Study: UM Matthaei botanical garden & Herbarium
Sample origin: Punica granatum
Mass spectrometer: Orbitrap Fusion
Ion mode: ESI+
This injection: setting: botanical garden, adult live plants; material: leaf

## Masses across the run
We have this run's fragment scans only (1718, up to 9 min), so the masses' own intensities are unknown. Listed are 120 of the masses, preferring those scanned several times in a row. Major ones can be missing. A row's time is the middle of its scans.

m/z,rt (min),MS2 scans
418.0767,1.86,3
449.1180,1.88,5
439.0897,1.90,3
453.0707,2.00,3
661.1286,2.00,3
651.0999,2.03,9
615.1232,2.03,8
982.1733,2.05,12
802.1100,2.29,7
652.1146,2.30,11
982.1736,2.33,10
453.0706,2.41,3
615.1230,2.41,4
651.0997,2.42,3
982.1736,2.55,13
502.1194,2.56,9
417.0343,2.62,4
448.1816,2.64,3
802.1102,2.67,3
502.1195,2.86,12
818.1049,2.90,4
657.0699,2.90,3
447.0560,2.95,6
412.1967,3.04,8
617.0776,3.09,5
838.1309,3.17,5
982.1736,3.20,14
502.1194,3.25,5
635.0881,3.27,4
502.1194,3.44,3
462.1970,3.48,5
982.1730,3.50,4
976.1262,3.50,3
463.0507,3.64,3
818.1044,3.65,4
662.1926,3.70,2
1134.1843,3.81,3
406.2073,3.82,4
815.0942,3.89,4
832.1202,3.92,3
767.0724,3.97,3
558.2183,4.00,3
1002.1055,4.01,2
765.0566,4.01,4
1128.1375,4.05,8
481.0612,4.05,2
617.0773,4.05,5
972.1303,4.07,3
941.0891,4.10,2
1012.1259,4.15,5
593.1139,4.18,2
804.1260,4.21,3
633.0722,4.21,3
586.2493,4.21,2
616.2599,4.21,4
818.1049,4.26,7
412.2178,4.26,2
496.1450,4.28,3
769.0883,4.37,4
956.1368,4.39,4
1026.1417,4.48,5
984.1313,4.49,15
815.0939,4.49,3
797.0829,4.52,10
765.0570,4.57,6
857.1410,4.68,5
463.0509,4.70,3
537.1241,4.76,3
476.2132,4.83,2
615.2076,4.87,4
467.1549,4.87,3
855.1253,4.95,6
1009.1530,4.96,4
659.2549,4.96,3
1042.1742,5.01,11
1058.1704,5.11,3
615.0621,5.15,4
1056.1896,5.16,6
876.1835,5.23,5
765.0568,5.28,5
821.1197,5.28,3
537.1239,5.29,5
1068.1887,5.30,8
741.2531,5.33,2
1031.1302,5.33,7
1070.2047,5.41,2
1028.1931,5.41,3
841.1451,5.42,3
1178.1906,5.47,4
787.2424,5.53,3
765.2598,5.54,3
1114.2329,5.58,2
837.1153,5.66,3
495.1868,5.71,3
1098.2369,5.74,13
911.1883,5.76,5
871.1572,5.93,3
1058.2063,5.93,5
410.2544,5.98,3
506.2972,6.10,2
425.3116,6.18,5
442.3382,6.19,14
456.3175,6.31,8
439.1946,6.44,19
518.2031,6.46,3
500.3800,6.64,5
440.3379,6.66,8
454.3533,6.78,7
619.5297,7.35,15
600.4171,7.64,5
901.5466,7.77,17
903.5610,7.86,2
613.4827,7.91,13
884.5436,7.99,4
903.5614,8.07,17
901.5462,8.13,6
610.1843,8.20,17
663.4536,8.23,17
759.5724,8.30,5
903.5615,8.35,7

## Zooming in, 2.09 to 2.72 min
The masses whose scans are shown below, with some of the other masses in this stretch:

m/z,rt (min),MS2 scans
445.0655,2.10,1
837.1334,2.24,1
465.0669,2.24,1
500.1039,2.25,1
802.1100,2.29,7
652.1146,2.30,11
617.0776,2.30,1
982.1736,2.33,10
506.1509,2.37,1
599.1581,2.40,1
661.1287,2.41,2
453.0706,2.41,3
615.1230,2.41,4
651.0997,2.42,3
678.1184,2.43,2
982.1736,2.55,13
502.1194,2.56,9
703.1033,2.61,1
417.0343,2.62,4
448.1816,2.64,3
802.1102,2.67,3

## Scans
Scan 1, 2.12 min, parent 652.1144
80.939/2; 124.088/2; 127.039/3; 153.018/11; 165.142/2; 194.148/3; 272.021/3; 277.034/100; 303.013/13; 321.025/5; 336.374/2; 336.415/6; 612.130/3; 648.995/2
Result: C27H26NO18+; most likely C27H22O18 as [M+NH4]+. No structure assigned. Class: Tannins.
Peak assignments:
153.018 = C7H5O4+
277.034 = C13H9O7+
321.025 = C14H9O9+
Possible structures for C27H22O18 [M+NH4]+ (probability):
Strictinin, O=C(OC1OC2COC(=O)c3cc(O)c(O)c(O)c3-c3c(cc(O)c(O)c3O)C(=O)OC2C(O)C1O)c1cc(O)c(O)c(O)c1 (10%)
sanguiin h4, O=C(OC1OC(CO)C(O)C2OC(=O)c3cc(O)c(O)c(O)c3-c3c(cc(O)c(O)c3O)C(=O)OC12)c1cc(O)c(O)c(O)c1 (5%)
O=C(OC1C(O)OC2COC(=O)c3cc(O)c(O)c(O)c3-c3c(cc(O)c(O)c3O)C(=O)OC2C1O)c1cc(O)c(O)c(O)c1 (4%)
Hippomannin A, O=CC(OC(=O)c1cc(O)c(O)c(O)c1)C(O)C1OC(=O)c2cc(O)c(O)c(O)c2-c2c(cc(O)c(O)c2O)C(=O)OCC1O (4%)
other (77%)

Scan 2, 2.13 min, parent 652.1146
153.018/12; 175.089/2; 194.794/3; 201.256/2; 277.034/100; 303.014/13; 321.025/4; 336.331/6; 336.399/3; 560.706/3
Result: C27H26NO18+; most likely C27H22O18 as [M+NH4]+. No structure assigned. Class: Tannins.
Peak assignments:
153.018 = C7H5O4+
277.034 = C13H9O7+
Possible structures for C27H22O18 [M+NH4]+ (probability):
Strictinin, O=C(OC1OC2COC(=O)c3cc(O)c(O)c(O)c3-c3c(cc(O)c(O)c3O)C(=O)OC2C(O)C1O)c1cc(O)c(O)c(O)c1 (10%)
sanguiin h4, O=C(OC1OC(CO)C(O)C2OC(=O)c3cc(O)c(O)c(O)c3-c3c(cc(O)c(O)c3O)C(=O)OC12)c1cc(O)c(O)c(O)c1 (5%)
O=C(OC1C(O)OC2COC(=O)c3cc(O)c(O)c(O)c3-c3c(cc(O)c(O)c3O)C(=O)OC2C1O)c1cc(O)c(O)c(O)c1 (4%)
Hippomannin A, O=CC(OC(=O)c1cc(O)c(O)c(O)c1)C(O)C1OC(=O)c2cc(O)c(O)c(O)c2-c2c(cc(O)c(O)c2O)C(=O)OCC1O (4%)
other (77%)

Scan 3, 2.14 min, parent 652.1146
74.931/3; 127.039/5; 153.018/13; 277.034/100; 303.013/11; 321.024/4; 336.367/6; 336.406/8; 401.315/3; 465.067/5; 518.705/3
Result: [M+NH4]+ of Corilagin (C27H22O18); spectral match. O=C(OC1OC2COC(=O)c3cc(O)c(O)c(O)c3-c3c(cc(O)c(O)c3O)C(=O)OC(C2O)C1O)c1cc(O)c(O)c(O)c1 Stereochemistry is not determined. (Tannins).
Peak assignments:
277.034 = C13H9O7+
321.024 = C14H9O9+
465.067 = C20H17O13+

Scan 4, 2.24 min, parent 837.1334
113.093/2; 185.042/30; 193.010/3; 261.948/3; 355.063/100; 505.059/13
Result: Tentative composition C33H34NaO24+.
Peak assignments:
185.042 = C6H10NaO5+
355.063 = C13H16NaO10+

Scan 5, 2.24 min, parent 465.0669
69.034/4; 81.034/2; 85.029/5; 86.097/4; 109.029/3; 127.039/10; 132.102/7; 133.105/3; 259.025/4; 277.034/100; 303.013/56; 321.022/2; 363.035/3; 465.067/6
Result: C20H17O13+; most likely C20H18O14 as [M+H-H2O]+. No structure assigned. Class: Tannins.
Peak assignments:
69.034 = C4H5O+
85.029 = C4H5O2+
277.034 = C13H9O7+
465.067 = C20H17O13+ (precursor)
Possible structures for C20H18O14 [M+H-H2O]+ (probability):
O=C1OCC2OC(O)C(O)C(OC(=O)c3cc(O)c(O)c(O)c3-c3c1cc(O)c(O)c3O)C2O (5%)
O=C1OCC2OC(O)C(OC(=O)c3cc(O)c(O)c(O)c3-c3c1cc(O)c(O)c3O)C(O)C2O (4%)
O=C1OC2C(O)OC(CO)C(O)C2OC(=O)c2cc(O)c(O)c(O)c2-c2c1cc(O)c(O)c2O (4%)
O=CC(O)C1OC(=O)c2cc(O)c(O)c(O)c2-c2c(cc(O)c(O)c2O)C(=O)OCC(O)C1O (4%)
O=C1OCC2OC(O)C(O)C(O)C2OC(=O)c2cc(O)c(O)c(O)c2-c2c1cc(O)c(O)c2O (4%)
other (79%)

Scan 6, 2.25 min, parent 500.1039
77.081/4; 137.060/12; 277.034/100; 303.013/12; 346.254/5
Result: Formula candidates: C20H22NO14+, score 0.83. The first would be C20H18O14 as [M+NH4]+. If C20H22NO14+: assigned product ions: 277.034 C13H9O7+, 137.060 C8H9O2+. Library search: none.

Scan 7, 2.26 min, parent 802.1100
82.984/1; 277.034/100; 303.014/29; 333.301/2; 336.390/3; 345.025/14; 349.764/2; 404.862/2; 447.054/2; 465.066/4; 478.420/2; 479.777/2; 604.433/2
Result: C34H28NO22+; most likely C34H24O22 as [M+NH4]+. No structure assigned. Class: Tannins.
Peak assignments:
277.034 = C13H9O7+
345.025 = C16H9O9+
Possible structures for C34H24O22 [M+NH4]+ (probability):
Pedunculagin, O=C1OCC2OC(O)C3OC(=O)c4cc(O)c(O)c(O)c4-c4c(cc(O)c(O)c4O)C(=O)OC3C2OC(=O)c2cc(O)c(O)c(O)c2-c2c1cc(O)c(O)c2O (53%)
Casuariin, O=C1OCC(O)C(C2OC(=O)c3cc(O)c(O)c(O)c3-c3c(O)c(O)c(O)c4c3C(=O)OC2C4O)OC(=O)c2cc(O)c(O)c(O)c2-c2c1cc(O)c(O)c2O (8%)
other (39%)

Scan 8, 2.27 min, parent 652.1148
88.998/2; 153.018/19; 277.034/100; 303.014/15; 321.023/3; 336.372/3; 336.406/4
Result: C27H26NO18+; most likely C27H22O18 as [M+NH4]+. No structure assigned. Class: Tannins.
Peak assignments:
153.018 = C7H5O4+
277.034 = C13H9O7+
Possible structures for C27H22O18 [M+NH4]+ (probability):
Strictinin, O=C(OC1OC2COC(=O)c3cc(O)c(O)c(O)c3-c3c(cc(O)c(O)c3O)C(=O)OC2C(O)C1O)c1cc(O)c(O)c(O)c1 (10%)
sanguiin h4, O=C(OC1OC(CO)C(O)C2OC(=O)c3cc(O)c(O)c(O)c3-c3c(cc(O)c(O)c3O)C(=O)OC12)c1cc(O)c(O)c(O)c1 (5%)
O=C(OC1C(O)OC2COC(=O)c3cc(O)c(O)c(O)c3-c3c(cc(O)c(O)c3O)C(=O)OC2C1O)c1cc(O)c(O)c(O)c1 (4%)
Hippomannin A, O=CC(OC(=O)c1cc(O)c(O)c(O)c1)C(O)C1OC(=O)c2cc(O)c(O)c(O)c2-c2c(cc(O)c(O)c2O)C(=O)OCC1O (4%)
other (77%)

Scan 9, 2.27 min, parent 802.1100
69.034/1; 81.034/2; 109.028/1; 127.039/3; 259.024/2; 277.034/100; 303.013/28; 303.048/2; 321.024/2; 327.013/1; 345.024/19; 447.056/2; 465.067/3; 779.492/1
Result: C34H28NO22+; most likely C34H24O22 as [M+NH4]+. No structure assigned. Class: Tannins.
Peak assignments:
277.034 = C13H9O7+
345.024 = C16H9O9+
Possible structures for C34H24O22 [M+NH4]+ (probability):
Pedunculagin, O=C1OCC2OC(O)C3OC(=O)c4cc(O)c(O)c(O)c4-c4c(cc(O)c(O)c4O)C(=O)OC3C2OC(=O)c2cc(O)c(O)c(O)c2-c2c1cc(O)c(O)c2O (53%)
Casuariin, O=C1OCC(O)C(C2OC(=O)c3cc(O)c(O)c(O)c3-c3c(O)c(O)c(O)c4c3C(=O)OC2C4O)OC(=O)c2cc(O)c(O)c(O)c2-c2c1cc(O)c(O)c2O (8%)
other (39%)

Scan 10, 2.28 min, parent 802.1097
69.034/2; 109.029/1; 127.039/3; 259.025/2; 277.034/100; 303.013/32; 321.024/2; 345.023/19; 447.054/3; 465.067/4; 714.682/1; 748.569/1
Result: C34H28NO22+; most likely C34H24O22 as [M+NH4]+. No structure assigned. Class: Tannins.
Peak assignments:
277.034 = C13H9O7+
345.023 = C16H9O9+
Possible structures for C34H24O22 [M+NH4]+ (probability):
Pedunculagin, O=C1OCC2OC(O)C3OC(=O)c4cc(O)c(O)c(O)c4-c4c(cc(O)c(O)c4O)C(=O)OC3C2OC(=O)c2cc(O)c(O)c(O)c2-c2c1cc(O)c(O)c2O (53%)
Casuariin, O=C1OCC(O)C(C2OC(=O)c3cc(O)c(O)c(O)c3-c3c(O)c(O)c(O)c4c3C(=O)OC2C4O)OC(=O)c2cc(O)c(O)c(O)c2-c2c1cc(O)c(O)c2O (8%)
other (39%)

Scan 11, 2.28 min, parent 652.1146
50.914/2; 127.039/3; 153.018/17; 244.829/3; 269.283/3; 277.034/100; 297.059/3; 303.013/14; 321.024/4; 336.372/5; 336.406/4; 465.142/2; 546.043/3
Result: C27H26NO18+; most likely C27H22O18 as [M+NH4]+. No structure assigned. Class: Tannins.
Peak assignments:
153.018 = C7H5O4+
277.034 = C13H9O7+
321.024 = C14H9O9+
Possible structures for C27H22O18 [M+NH4]+ (probability):
Strictinin, O=C(OC1OC2COC(=O)c3cc(O)c(O)c(O)c3-c3c(cc(O)c(O)c3O)C(=O)OC2C(O)C1O)c1cc(O)c(O)c(O)c1 (10%)
sanguiin h4, O=C(OC1OC(CO)C(O)C2OC(=O)c3cc(O)c(O)c(O)c3-c3c(cc(O)c(O)c3O)C(=O)OC12)c1cc(O)c(O)c(O)c1 (5%)
O=C(OC1C(O)OC2COC(=O)c3cc(O)c(O)c(O)c3-c3c(cc(O)c(O)c3O)C(=O)OC2C1O)c1cc(O)c(O)c(O)c1 (4%)
Hippomannin A, O=CC(OC(=O)c1cc(O)c(O)c(O)c1)C(O)C1OC(=O)c2cc(O)c(O)c(O)c2-c2c(cc(O)c(O)c2O)C(=O)OCC1O (4%)
other (77%)

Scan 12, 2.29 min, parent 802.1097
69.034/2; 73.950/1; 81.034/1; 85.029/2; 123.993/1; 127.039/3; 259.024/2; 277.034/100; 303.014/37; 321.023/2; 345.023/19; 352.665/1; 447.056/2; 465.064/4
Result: C34H28NO22+; most likely C34H24O22 as [M+NH4]+. No structure assigned. Class: Tannins.
Peak assignments:
277.034 = C13H9O7+
345.023 = C16H9O9+
Possible structures for C34H24O22 [M+NH4]+ (probability):
Pedunculagin, O=C1OCC2OC(O)C3OC(=O)c4cc(O)c(O)c(O)c4-c4c(cc(O)c(O)c4O)C(=O)OC3C2OC(=O)c2cc(O)c(O)c(O)c2-c2c1cc(O)c(O)c2O (53%)
Casuariin, O=C1OCC(O)C(C2OC(=O)c3cc(O)c(O)c(O)c3-c3c(O)c(O)c(O)c4c3C(=O)OC2C4O)OC(=O)c2cc(O)c(O)c(O)c2-c2c1cc(O)c(O)c2O (8%)
other (39%)

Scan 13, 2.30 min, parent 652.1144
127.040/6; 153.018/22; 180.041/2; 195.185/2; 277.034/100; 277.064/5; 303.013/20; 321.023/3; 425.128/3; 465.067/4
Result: Corilagin, C27H22O18, [M+NH4]+, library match (level 2). SMILES O=C(OC1OC2COC(=O)c3cc(O)c(O)c(O)c3-c3c(cc(O)c(O)c3O)C(=O)OC(C2O)C1O)c1cc(O)c(O)c(O)c1 Regioisomers cannot be ruled out by MS2. Compound class: Phenylpropanoids and polyketides / Tannins.
Peak assignments:
277.034 = C13H9O7+
321.023 = C14H9O9+
465.067 = C20H17O13+

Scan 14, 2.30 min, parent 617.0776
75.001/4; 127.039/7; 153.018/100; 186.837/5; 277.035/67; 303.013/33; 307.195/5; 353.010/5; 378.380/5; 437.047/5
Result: Elutes with scan 3, and the two masses fit one molecule, C27H22O18, as [M+NH4]+ there and [M+H-H2O]+ here. That would make the ion C27H21O17+.
Peak assignments:
153.018 = C7H5O4+
277.035 = C13H9O7+

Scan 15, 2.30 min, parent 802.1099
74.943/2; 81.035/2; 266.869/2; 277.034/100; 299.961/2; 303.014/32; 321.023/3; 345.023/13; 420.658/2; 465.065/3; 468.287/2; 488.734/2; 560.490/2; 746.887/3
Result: C34H28NO22+; most likely C34H24O22 as [M+NH4]+. No structure assigned. Class: Tannins.
Peak assignments:
277.034 = C13H9O7+
345.023 = C16H9O9+
Possible structures for C34H24O22 [M+NH4]+ (probability):
Pedunculagin, O=C1OCC2OC(O)C3OC(=O)c4cc(O)c(O)c(O)c4-c4c(cc(O)c(O)c4O)C(=O)OC3C2OC(=O)c2cc(O)c(O)c(O)c2-c2c1cc(O)c(O)c2O (53%)
Casuariin, O=C1OCC(O)C(C2OC(=O)c3cc(O)c(O)c(O)c3-c3c(O)c(O)c(O)c4c3C(=O)OC2C4O)OC(=O)c2cc(O)c(O)c(O)c2-c2c1cc(O)c(O)c2O (8%)
other (39%)

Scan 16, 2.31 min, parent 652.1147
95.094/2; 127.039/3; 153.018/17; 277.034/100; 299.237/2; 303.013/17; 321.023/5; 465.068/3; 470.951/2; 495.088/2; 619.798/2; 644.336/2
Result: [M+NH4]+, C27H22O18, O=C(OC1OC2COC(=O)c3cc(O)c(O)c(O)c3-c3c(cc(O)c(O)c3O)C(=O)OC(C2O)C1O)c1cc(O)c(O)c(O)c1, Corilagin [level 2] Stereochemistry is not determined. Belongs to Phenylpropanoids and polyketides / Tannins.
Peak assignments:
277.034 = C13H9O7+
321.023 = C14H9O9+
465.068 = C20H17O13+

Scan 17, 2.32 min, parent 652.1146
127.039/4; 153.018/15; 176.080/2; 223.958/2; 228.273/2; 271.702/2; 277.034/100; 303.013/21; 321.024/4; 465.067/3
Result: Putatively Corilagin (C27H22O18, [M+NH4]+): O=C(OC1OC2COC(=O)c3cc(O)c(O)c(O)c3-c3c(cc(O)c(O)c3O)C(=O)OC(C2O)C1O)c1cc(O)c(O)c(O)c1 A positional isomer or stereoisomer could give the same spectrum. Class: Tannins.
Peak assignments:
277.034 = C13H9O7+
321.024 = C14H9O9+
465.067 = C20H17O13+

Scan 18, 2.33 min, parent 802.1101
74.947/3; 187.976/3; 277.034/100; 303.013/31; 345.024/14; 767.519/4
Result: C34H28NO22+; most likely C34H24O22 as [M+NH4]+. No structure assigned. Class: Tannins.
Peak assignments:
277.034 = C13H9O7+
345.024 = C16H9O9+
Possible structures for C34H24O22 [M+NH4]+ (probability):
Pedunculagin, O=C1OCC2OC(O)C3OC(=O)c4cc(O)c(O)c(O)c4-c4c(cc(O)c(O)c4O)C(=O)OC3C2OC(=O)c2cc(O)c(O)c(O)c2-c2c1cc(O)c(O)c2O (53%)
Casuariin, O=C1OCC(O)C(C2OC(=O)c3cc(O)c(O)c(O)c3-c3c(O)c(O)c(O)c4c3C(=O)OC2C4O)OC(=O)c2cc(O)c(O)c(O)c2-c2c1cc(O)c(O)c2O (8%)
other (39%)

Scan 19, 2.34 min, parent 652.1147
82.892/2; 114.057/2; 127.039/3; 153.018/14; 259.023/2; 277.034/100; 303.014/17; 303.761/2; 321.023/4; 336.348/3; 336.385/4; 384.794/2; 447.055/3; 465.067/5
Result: [M+NH4]+, C27H22O18, O=C(OC1OC2COC(=O)c3cc(O)c(O)c(O)c3-c3c(cc(O)c(O)c3O)C(=O)OC(C2O)C1O)c1cc(O)c(O)c(O)c1, Corilagin [level 2] Regioisomers cannot be ruled out by MS2. Compound class: Tannins.
Peak assignments:
277.034 = C13H9O7+
321.023 = C14H9O9+
465.067 = C20H17O13+

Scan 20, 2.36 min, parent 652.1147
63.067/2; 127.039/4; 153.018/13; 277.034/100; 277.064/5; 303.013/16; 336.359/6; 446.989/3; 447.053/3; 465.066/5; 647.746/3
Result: C27H26NO18+; most likely C27H22O18 as [M+NH4]+. No structure assigned. Class: Tannins.
Peak assignments:
153.018 = C7H5O4+
277.034 = C13H9O7+
465.066 = C20H17O13+
Possible structures for C27H22O18 [M+NH4]+ (probability):
Strictinin, O=C(OC1OC2COC(=O)c3cc(O)c(O)c(O)c3-c3c(cc(O)c(O)c3O)C(=O)OC2C(O)C1O)c1cc(O)c(O)c(O)c1 (10%)
sanguiin h4, O=C(OC1OC(CO)C(O)C2OC(=O)c3cc(O)c(O)c(O)c3-c3c(cc(O)c(O)c3O)C(=O)OC12)c1cc(O)c(O)c(O)c1 (5%)
O=C(OC1C(O)OC2COC(=O)c3cc(O)c(O)c(O)c3-c3c(cc(O)c(O)c3O)C(=O)OC2C1O)c1cc(O)c(O)c(O)c1 (4%)
Hippomannin A, O=CC(OC(=O)c1cc(O)c(O)c(O)c1)C(O)C1OC(=O)c2cc(O)c(O)c(O)c2-c2c(cc(O)c(O)c2O)C(=O)OCC1O (4%)
other (77%)

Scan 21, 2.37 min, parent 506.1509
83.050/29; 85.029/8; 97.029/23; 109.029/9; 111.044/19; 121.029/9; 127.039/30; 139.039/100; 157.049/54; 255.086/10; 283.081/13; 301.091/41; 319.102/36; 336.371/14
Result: The ion is C20H28NO14+.
Peak assignments:
83.050 = C5H7O+
85.029 = C4H5O2+
97.029 = C5H5O2+
109.029 = C6H5O2+
111.044 = C6H7O2+
121.029 = C7H5O2+
139.039 = C7H7O3+
157.049 = C7H9O4+
255.086 = C12H15O6+
283.081 = C13H15O7+
301.091 = C13H17O8+
319.102 = C13H19O9+

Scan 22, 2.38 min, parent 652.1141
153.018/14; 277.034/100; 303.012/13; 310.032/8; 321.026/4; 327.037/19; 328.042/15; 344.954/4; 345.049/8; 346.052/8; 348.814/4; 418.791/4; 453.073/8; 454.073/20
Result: C27H26NO18+; most likely C27H22O18 as [M+NH4]+. No structure assigned. Class: Tannins.
Peak assignments:
153.018 = C7H5O4+
277.034 = C13H9O7+
321.026 = C14H9O9+
327.037 = C16H9NO7+•
328.042 = C13H12O10+•
454.073 = C19H18O13+•
Possible structures for C27H22O18 [M+NH4]+ (probability):
Strictinin, O=C(OC1OC2COC(=O)c3cc(O)c(O)c(O)c3-c3c(cc(O)c(O)c3O)C(=O)OC2C(O)C1O)c1cc(O)c(O)c(O)c1 (10%)
sanguiin h4, O=C(OC1OC(CO)C(O)C2OC(=O)c3cc(O)c(O)c(O)c3-c3c(cc(O)c(O)c3O)C(=O)OC12)c1cc(O)c(O)c(O)c1 (5%)
O=C(OC1C(O)OC2COC(=O)c3cc(O)c(O)c(O)c3-c3c(cc(O)c(O)c3O)C(=O)OC2C1O)c1cc(O)c(O)c(O)c1 (4%)
Hippomannin A, O=CC(OC(=O)c1cc(O)c(O)c(O)c1)C(O)C1OC(=O)c2cc(O)c(O)c(O)c2-c2c(cc(O)c(O)c2O)C(=O)OCC1O (4%)
other (77%)

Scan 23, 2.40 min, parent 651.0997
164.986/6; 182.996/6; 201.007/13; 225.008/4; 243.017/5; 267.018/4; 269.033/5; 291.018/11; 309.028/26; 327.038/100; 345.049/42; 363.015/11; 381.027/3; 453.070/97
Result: Formula candidates: C28H27O16S+, score 0.49. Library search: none.

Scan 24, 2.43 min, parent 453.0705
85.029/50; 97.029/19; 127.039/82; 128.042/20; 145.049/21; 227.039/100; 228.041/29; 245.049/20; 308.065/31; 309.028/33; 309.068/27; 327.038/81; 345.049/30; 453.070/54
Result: The ion at 227.039 would be the monomer if this is a proton-bound dimer. By mass alone: 97.029 C5H5O2+, 85.029 C4H5O2+. Formula candidates: C17H17N4O9S+, score 0.11. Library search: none.

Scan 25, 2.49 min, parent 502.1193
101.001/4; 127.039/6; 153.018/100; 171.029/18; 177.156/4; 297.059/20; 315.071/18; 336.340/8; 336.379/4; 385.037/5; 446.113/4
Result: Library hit: [3,4,5-trihydroxy-6-(3,4,5-trihydroxybenzoyl)oxyoxan-2-yl]methyl 3,4,5-trihydroxybenzoate; C20H20O14; [M+NH4]+; O=C(OCC1OC(OC(=O)c2cc(O)c(O)c(O)c2)C(O)C(O)C1O)c1cc(O)c(O)c(O)c1. Stereochemistry is not determined. Compound class: Phenylpropanoids and polyketides / Tannins.
Peak assignments:
153.018 = C7H5O4+
171.029 = C7H7O5+
315.071 = C13H15O9+

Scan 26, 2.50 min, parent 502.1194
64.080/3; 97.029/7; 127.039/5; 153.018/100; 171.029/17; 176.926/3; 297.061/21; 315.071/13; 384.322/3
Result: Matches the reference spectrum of [3,4,5-trihydroxy-6-(3,4,5-trihydroxybenzoyl)oxyoxan-2-yl]methyl 3,4,5-trihydroxybenzoate. Formula C20H20O14, ion [M+NH4]+, structure Oc1cc(C(=O)OC2OC(COC(=O)c3cc(O)c(O)c(O)c3)C(O)C(O)C2O)cc(O)c1O. Stereochemistry is not determined. Compound class: Phenylpropanoids and polyketides / Tannins.
Peak assignments:
97.029 = C5H5O2+
153.018 = C7H5O4+
171.029 = C7H7O5+
297.061 = C13H13O8+
315.071 = C13H15O9+

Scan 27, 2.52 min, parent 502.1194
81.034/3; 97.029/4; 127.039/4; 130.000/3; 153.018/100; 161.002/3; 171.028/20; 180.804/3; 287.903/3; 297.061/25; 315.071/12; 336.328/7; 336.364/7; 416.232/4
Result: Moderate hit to [3,4,5-trihydroxy-6-(3,4,5-trihydroxybenzoyl)oxyoxan-2-yl]methyl 3,4,5-trihydroxybenzoate, O=C(OCC1OC(OC(=O)c2cc(O)c(O)c(O)c2)C(O)C(O)C1O)c1cc(O)c(O)c(O)c1; C20H20O14 as [M+NH4]+. The formula is firmer than the structure. Compound class: Phenylpropanoids and polyketides > Tannins.
Peak assignments:
81.034 = C5H5O+
97.029 = C5H5O2+
153.018 = C7H5O4+
171.028 = C7H7O5+
297.061 = C13H13O8+
315.071 = C13H15O9+

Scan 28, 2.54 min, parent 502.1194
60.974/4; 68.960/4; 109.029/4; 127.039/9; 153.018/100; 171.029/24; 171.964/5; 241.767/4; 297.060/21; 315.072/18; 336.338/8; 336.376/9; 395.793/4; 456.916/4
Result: Tentative: [3,4,5-trihydroxy-6-(3,4,5-trihydroxybenzoyl)oxyoxan-2-yl]methyl 3,4,5-trihydroxybenzoate (C20H20O14, [M+NH4]+), O=C(OCC1OC(OC(=O)c2cc(O)c(O)c(O)c2)C(O)C(O)C1O)c1cc(O)c(O)c(O)c1, or a close isomer. (Phenylpropanoids and polyketides > Tannins).
Peak assignments:
109.029 = C6H5O2+
153.018 = C7H5O4+
171.029 = C7H7O5+
297.060 = C13H13O8+
315.072 = C13H15O9+

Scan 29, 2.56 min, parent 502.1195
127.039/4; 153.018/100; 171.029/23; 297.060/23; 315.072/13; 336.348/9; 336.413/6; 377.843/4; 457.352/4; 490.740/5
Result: C20H20O14, seen as [M+NH4]+. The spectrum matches [3,4,5-trihydroxy-6-(3,4,5-trihydroxybenzoyl)oxyoxan-2-yl]methyl 3,4,5-trihydroxybenzoate, O=C(OCC1OC(OC(=O)c2cc(O)c(O)c(O)c2)C(O)C(O)C1O)c1cc(O)c(O)c(O)c1 (MSI level 2). Isomers are not excluded. Belongs to Tannins.
Peak assignments:
153.018 = C7H5O4+
171.029 = C7H7O5+
297.060 = C13H13O8+
315.072 = C13H15O9+

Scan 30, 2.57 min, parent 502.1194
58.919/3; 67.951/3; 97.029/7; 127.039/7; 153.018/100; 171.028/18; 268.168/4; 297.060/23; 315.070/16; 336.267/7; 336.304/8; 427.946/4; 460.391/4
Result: Level 2: [3,4,5-trihydroxy-6-(3,4,5-trihydroxybenzoyl)oxyoxan-2-yl]methyl 3,4,5-trihydroxybenzoate | C20H20O14 | [M+NH4]+ | O=C(OCC1OC(OC(=O)c2cc(O)c(O)c(O)c2)C(O)C(O)C1O)c1cc(O)c(O)c(O)c1 Regioisomers cannot be ruled out by MS2. Belongs to Phenylpropanoids and polyketides / Tannins.
Peak assignments:
97.029 = C5H5O2+
153.018 = C7H5O4+
297.060 = C13H13O8+
315.070 = C13H15O9+

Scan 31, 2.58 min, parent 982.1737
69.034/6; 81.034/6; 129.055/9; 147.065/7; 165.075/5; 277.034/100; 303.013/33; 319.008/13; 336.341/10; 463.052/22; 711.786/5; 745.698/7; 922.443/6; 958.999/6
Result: Tentative composition C40H40NO28+. Class: Tannins.
Peak assignments:
69.034 = C4H5O+
81.034 = C5H5O+
129.055 = C6H9O3+
147.065 = C6H11O4+
165.075 = C6H13O5+
277.034 = C13H9O7+
463.052 = C20H15O13+

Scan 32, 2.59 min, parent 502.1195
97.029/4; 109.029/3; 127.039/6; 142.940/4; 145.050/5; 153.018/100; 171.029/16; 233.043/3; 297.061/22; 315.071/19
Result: Neutral formula C20H20O14 ([M+NH4]+); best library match [3,4,5-trihydroxy-6-(3,4,5-trihydroxybenzoyl)oxyoxan-2-yl]methyl 3,4,5-trihydroxybenzoate, SMILES O=C(OCC1OC(OC(=O)c2cc(O)c(O)c(O)c2)C(O)C(O)C1O)c1cc(O)c(O)c(O)c1. No standard was run, so an isomer is possible. (Tannins).
Peak assignments:
97.029 = C5H5O2+
145.050 = C6H9O4+
153.018 = C7H5O4+
171.029 = C7H7O5+
297.061 = C13H13O8+
315.071 = C13H15O9+

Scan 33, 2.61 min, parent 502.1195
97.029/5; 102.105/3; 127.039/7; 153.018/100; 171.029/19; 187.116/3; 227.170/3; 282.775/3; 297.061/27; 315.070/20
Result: Neutral formula C20H20O14 ([M+NH4]+); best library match [3,4,5-trihydroxy-6-(3,4,5-trihydroxybenzoyl)oxyoxan-2-yl]methyl 3,4,5-trihydroxybenzoate, SMILES O=C(OCC1OC(OC(=O)c2cc(O)c(O)c(O)c2)C(O)C(O)C1O)c1cc(O)c(O)c(O)c1. A positional isomer or stereoisomer could give the same spectrum. Compound class: Phenylpropanoids and polyketides > Tannins.
Peak assignments:
97.029 = C5H5O2+
153.018 = C7H5O4+
171.029 = C7H7O5+
297.061 = C13H13O8+
315.070 = C13H15O9+

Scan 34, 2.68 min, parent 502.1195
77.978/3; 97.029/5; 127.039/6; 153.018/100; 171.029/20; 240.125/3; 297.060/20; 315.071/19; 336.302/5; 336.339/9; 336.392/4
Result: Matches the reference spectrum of [3,4,5-trihydroxy-6-(3,4,5-trihydroxybenzoyl)oxyoxan-2-yl]methyl 3,4,5-trihydroxybenzoate. Formula C20H20O14, ion [M+NH4]+, structure O=C(OCC1OC(OC(=O)c2cc(O)c(O)c(O)c2)C(O)C(O)C1O)c1cc(O)c(O)c(O)c1. A positional isomer or stereoisomer could give the same spectrum. Belongs to Phenylpropanoids and polyketides / Tannins.
Peak assignments:
97.029 = C5H5O2+
153.018 = C7H5O4+
171.029 = C7H7O5+
297.060 = C13H13O8+
315.071 = C13H15O9+

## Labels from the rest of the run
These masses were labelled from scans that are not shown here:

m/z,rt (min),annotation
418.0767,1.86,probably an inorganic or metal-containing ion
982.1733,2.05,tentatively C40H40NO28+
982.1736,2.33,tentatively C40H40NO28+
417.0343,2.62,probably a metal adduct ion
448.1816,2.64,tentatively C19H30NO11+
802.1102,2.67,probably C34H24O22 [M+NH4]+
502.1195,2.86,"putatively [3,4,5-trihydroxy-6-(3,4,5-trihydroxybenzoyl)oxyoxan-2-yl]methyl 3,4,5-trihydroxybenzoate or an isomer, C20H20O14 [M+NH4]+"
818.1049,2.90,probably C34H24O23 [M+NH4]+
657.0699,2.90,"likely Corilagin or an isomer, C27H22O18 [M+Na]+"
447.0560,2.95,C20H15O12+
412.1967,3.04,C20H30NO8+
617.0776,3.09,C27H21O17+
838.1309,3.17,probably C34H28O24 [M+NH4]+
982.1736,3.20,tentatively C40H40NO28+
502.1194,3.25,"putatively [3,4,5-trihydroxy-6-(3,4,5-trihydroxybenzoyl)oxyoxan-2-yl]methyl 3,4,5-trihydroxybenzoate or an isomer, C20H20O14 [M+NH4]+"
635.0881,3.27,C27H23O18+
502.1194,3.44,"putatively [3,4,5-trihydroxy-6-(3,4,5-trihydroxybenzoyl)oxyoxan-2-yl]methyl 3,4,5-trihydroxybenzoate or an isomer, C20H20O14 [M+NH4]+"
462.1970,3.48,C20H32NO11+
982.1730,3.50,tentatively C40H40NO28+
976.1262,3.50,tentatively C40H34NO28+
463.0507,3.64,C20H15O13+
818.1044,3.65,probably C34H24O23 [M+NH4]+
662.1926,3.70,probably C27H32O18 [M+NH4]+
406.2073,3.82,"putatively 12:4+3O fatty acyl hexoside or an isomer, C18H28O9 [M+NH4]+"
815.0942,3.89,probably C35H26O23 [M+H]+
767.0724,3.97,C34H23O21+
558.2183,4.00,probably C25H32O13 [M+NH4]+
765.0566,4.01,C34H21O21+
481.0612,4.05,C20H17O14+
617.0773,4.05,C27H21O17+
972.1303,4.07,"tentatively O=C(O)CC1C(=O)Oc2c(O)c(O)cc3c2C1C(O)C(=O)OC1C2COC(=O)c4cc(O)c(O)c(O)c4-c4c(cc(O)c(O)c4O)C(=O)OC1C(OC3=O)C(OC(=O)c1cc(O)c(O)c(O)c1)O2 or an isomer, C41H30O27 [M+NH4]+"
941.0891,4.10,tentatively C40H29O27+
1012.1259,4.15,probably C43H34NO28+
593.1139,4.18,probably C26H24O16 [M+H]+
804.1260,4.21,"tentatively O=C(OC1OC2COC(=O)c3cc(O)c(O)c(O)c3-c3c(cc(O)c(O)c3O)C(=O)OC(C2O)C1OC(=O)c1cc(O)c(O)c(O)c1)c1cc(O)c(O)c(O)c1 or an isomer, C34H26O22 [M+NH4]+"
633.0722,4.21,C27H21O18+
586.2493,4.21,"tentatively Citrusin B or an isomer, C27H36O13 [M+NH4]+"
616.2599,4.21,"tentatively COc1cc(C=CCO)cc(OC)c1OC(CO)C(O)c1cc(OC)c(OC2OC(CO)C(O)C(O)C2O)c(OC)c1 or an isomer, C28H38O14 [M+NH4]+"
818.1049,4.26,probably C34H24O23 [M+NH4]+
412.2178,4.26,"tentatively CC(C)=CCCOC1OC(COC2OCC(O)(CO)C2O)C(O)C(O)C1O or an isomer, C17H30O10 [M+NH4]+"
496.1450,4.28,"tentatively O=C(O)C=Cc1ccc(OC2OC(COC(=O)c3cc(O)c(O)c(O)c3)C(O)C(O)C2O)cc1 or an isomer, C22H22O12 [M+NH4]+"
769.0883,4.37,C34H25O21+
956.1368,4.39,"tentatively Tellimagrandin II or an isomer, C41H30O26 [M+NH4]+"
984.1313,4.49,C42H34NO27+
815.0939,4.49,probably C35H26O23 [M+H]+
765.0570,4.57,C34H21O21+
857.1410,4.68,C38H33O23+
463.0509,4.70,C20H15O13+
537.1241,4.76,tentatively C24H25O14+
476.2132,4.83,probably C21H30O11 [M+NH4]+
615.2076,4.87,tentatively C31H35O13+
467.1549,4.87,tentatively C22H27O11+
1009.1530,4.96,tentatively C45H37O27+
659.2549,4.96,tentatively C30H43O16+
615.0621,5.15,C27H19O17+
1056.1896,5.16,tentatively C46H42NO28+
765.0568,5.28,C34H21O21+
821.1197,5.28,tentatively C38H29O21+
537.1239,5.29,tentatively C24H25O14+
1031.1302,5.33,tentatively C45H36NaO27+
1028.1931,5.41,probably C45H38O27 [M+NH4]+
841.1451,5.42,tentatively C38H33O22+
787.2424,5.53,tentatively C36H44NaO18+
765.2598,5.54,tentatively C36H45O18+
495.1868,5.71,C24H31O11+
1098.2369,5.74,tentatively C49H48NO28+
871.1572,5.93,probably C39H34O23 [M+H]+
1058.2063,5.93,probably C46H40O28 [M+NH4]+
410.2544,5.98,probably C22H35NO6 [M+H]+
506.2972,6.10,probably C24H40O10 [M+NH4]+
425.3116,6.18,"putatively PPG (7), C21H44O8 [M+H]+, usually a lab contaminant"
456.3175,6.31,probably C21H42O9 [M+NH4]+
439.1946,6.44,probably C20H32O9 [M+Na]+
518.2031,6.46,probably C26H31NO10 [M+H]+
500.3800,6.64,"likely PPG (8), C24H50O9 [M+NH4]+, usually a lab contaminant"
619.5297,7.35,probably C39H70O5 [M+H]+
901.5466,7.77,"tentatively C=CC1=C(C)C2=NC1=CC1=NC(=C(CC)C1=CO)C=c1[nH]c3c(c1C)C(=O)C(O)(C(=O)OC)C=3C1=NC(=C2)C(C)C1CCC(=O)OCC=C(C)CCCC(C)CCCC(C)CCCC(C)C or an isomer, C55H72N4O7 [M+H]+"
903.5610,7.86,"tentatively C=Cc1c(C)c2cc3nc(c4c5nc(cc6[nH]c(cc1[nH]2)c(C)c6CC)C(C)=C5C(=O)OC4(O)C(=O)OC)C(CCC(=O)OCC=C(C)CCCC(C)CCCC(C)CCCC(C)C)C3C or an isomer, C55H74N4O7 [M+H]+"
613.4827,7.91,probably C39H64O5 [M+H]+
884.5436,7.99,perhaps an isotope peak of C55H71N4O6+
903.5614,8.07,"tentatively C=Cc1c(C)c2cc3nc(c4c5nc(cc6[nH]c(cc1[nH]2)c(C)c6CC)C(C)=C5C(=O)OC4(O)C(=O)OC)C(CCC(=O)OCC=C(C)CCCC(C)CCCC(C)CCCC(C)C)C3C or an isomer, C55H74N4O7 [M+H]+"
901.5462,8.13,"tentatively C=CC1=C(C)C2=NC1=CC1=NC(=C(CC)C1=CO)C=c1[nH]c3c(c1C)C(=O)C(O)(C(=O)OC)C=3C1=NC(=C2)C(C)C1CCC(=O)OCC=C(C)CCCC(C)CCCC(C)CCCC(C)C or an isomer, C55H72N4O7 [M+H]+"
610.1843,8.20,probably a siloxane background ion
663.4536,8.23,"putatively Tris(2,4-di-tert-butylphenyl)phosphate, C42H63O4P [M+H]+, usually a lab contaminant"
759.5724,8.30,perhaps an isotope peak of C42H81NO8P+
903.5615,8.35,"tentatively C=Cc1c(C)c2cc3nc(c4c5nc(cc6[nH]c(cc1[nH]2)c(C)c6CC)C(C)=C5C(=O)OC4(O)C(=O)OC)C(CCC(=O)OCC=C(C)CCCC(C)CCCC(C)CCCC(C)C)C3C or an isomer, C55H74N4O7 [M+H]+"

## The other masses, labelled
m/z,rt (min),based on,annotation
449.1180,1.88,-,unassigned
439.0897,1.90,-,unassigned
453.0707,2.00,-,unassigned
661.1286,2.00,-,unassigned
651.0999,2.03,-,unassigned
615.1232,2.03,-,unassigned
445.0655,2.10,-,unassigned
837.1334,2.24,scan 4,tentatively C33H34NaO24+
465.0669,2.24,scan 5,probably C20H18O14 [M+H-H2O]+
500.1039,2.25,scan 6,unassigned
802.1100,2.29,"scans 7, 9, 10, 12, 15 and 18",probably C34H24O22 [M+NH4]+
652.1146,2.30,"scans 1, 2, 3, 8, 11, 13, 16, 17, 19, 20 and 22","putatively Corilagin or an isomer, C27H22O18 [M+NH4]+"
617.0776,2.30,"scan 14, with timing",probably [M+H-H2O]+ of the molecule that gives 652.1146 (putatively Corilagin or an isomer)
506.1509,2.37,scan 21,C20H28NO14+
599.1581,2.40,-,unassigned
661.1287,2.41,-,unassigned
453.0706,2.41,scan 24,unassigned
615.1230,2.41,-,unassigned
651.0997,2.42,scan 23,unassigned
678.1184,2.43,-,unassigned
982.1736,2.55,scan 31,tentatively C40H40NO28+
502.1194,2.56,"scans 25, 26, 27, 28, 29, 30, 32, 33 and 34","putatively [3,4,5-trihydroxy-6-(3,4,5-trihydroxybenzoyl)oxyoxan-2-yl]methyl 3,4,5-trihydroxybenzoate or an isomer, C20H20O14 [M+NH4]+"
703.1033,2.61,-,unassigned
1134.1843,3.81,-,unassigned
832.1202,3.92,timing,probably [M+NH4]+ of the molecule that gives 815.0942 (C35H26O23)
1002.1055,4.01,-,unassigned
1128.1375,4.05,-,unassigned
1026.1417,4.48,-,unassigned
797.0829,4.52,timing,probably [M+H-H2O]+ of the molecule that gives 815.0939 (C35H26O23)
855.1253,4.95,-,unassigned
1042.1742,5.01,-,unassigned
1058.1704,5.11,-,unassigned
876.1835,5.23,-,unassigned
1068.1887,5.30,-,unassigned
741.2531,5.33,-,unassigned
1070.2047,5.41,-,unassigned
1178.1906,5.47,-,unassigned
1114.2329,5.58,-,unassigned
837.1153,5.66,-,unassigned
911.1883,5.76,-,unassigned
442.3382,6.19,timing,"probably [M+NH4]+ of the molecule that gives 425.3116 (putatively PPG (7)), usually a lab contaminant"
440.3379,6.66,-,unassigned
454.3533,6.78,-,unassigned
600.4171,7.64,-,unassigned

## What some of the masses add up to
- At 2.30 min, 2 masses probably come from one molecule, putatively Corilagin or an isomer (C27H22O18): 652.1146 [M+NH4]+ and 617.0776 [M+H-H2O]+.
- At 3.89 min, 2 masses probably come from one molecule, C35H26O23: 815.0942 [M+H]+ and 832.1202 [M+NH4]+.
- At 4.49 min, 2 masses probably come from one molecule, C35H26O23: 815.0939 [M+H]+ and 797.0829 [M+H-H2O]+.
- At 6.18 min, 2 masses probably come from one molecule, putatively PPG (7) (C21H44O8), usually a lab contaminant: 425.3116 [M+H]+ and 442.3382 [M+NH4]+.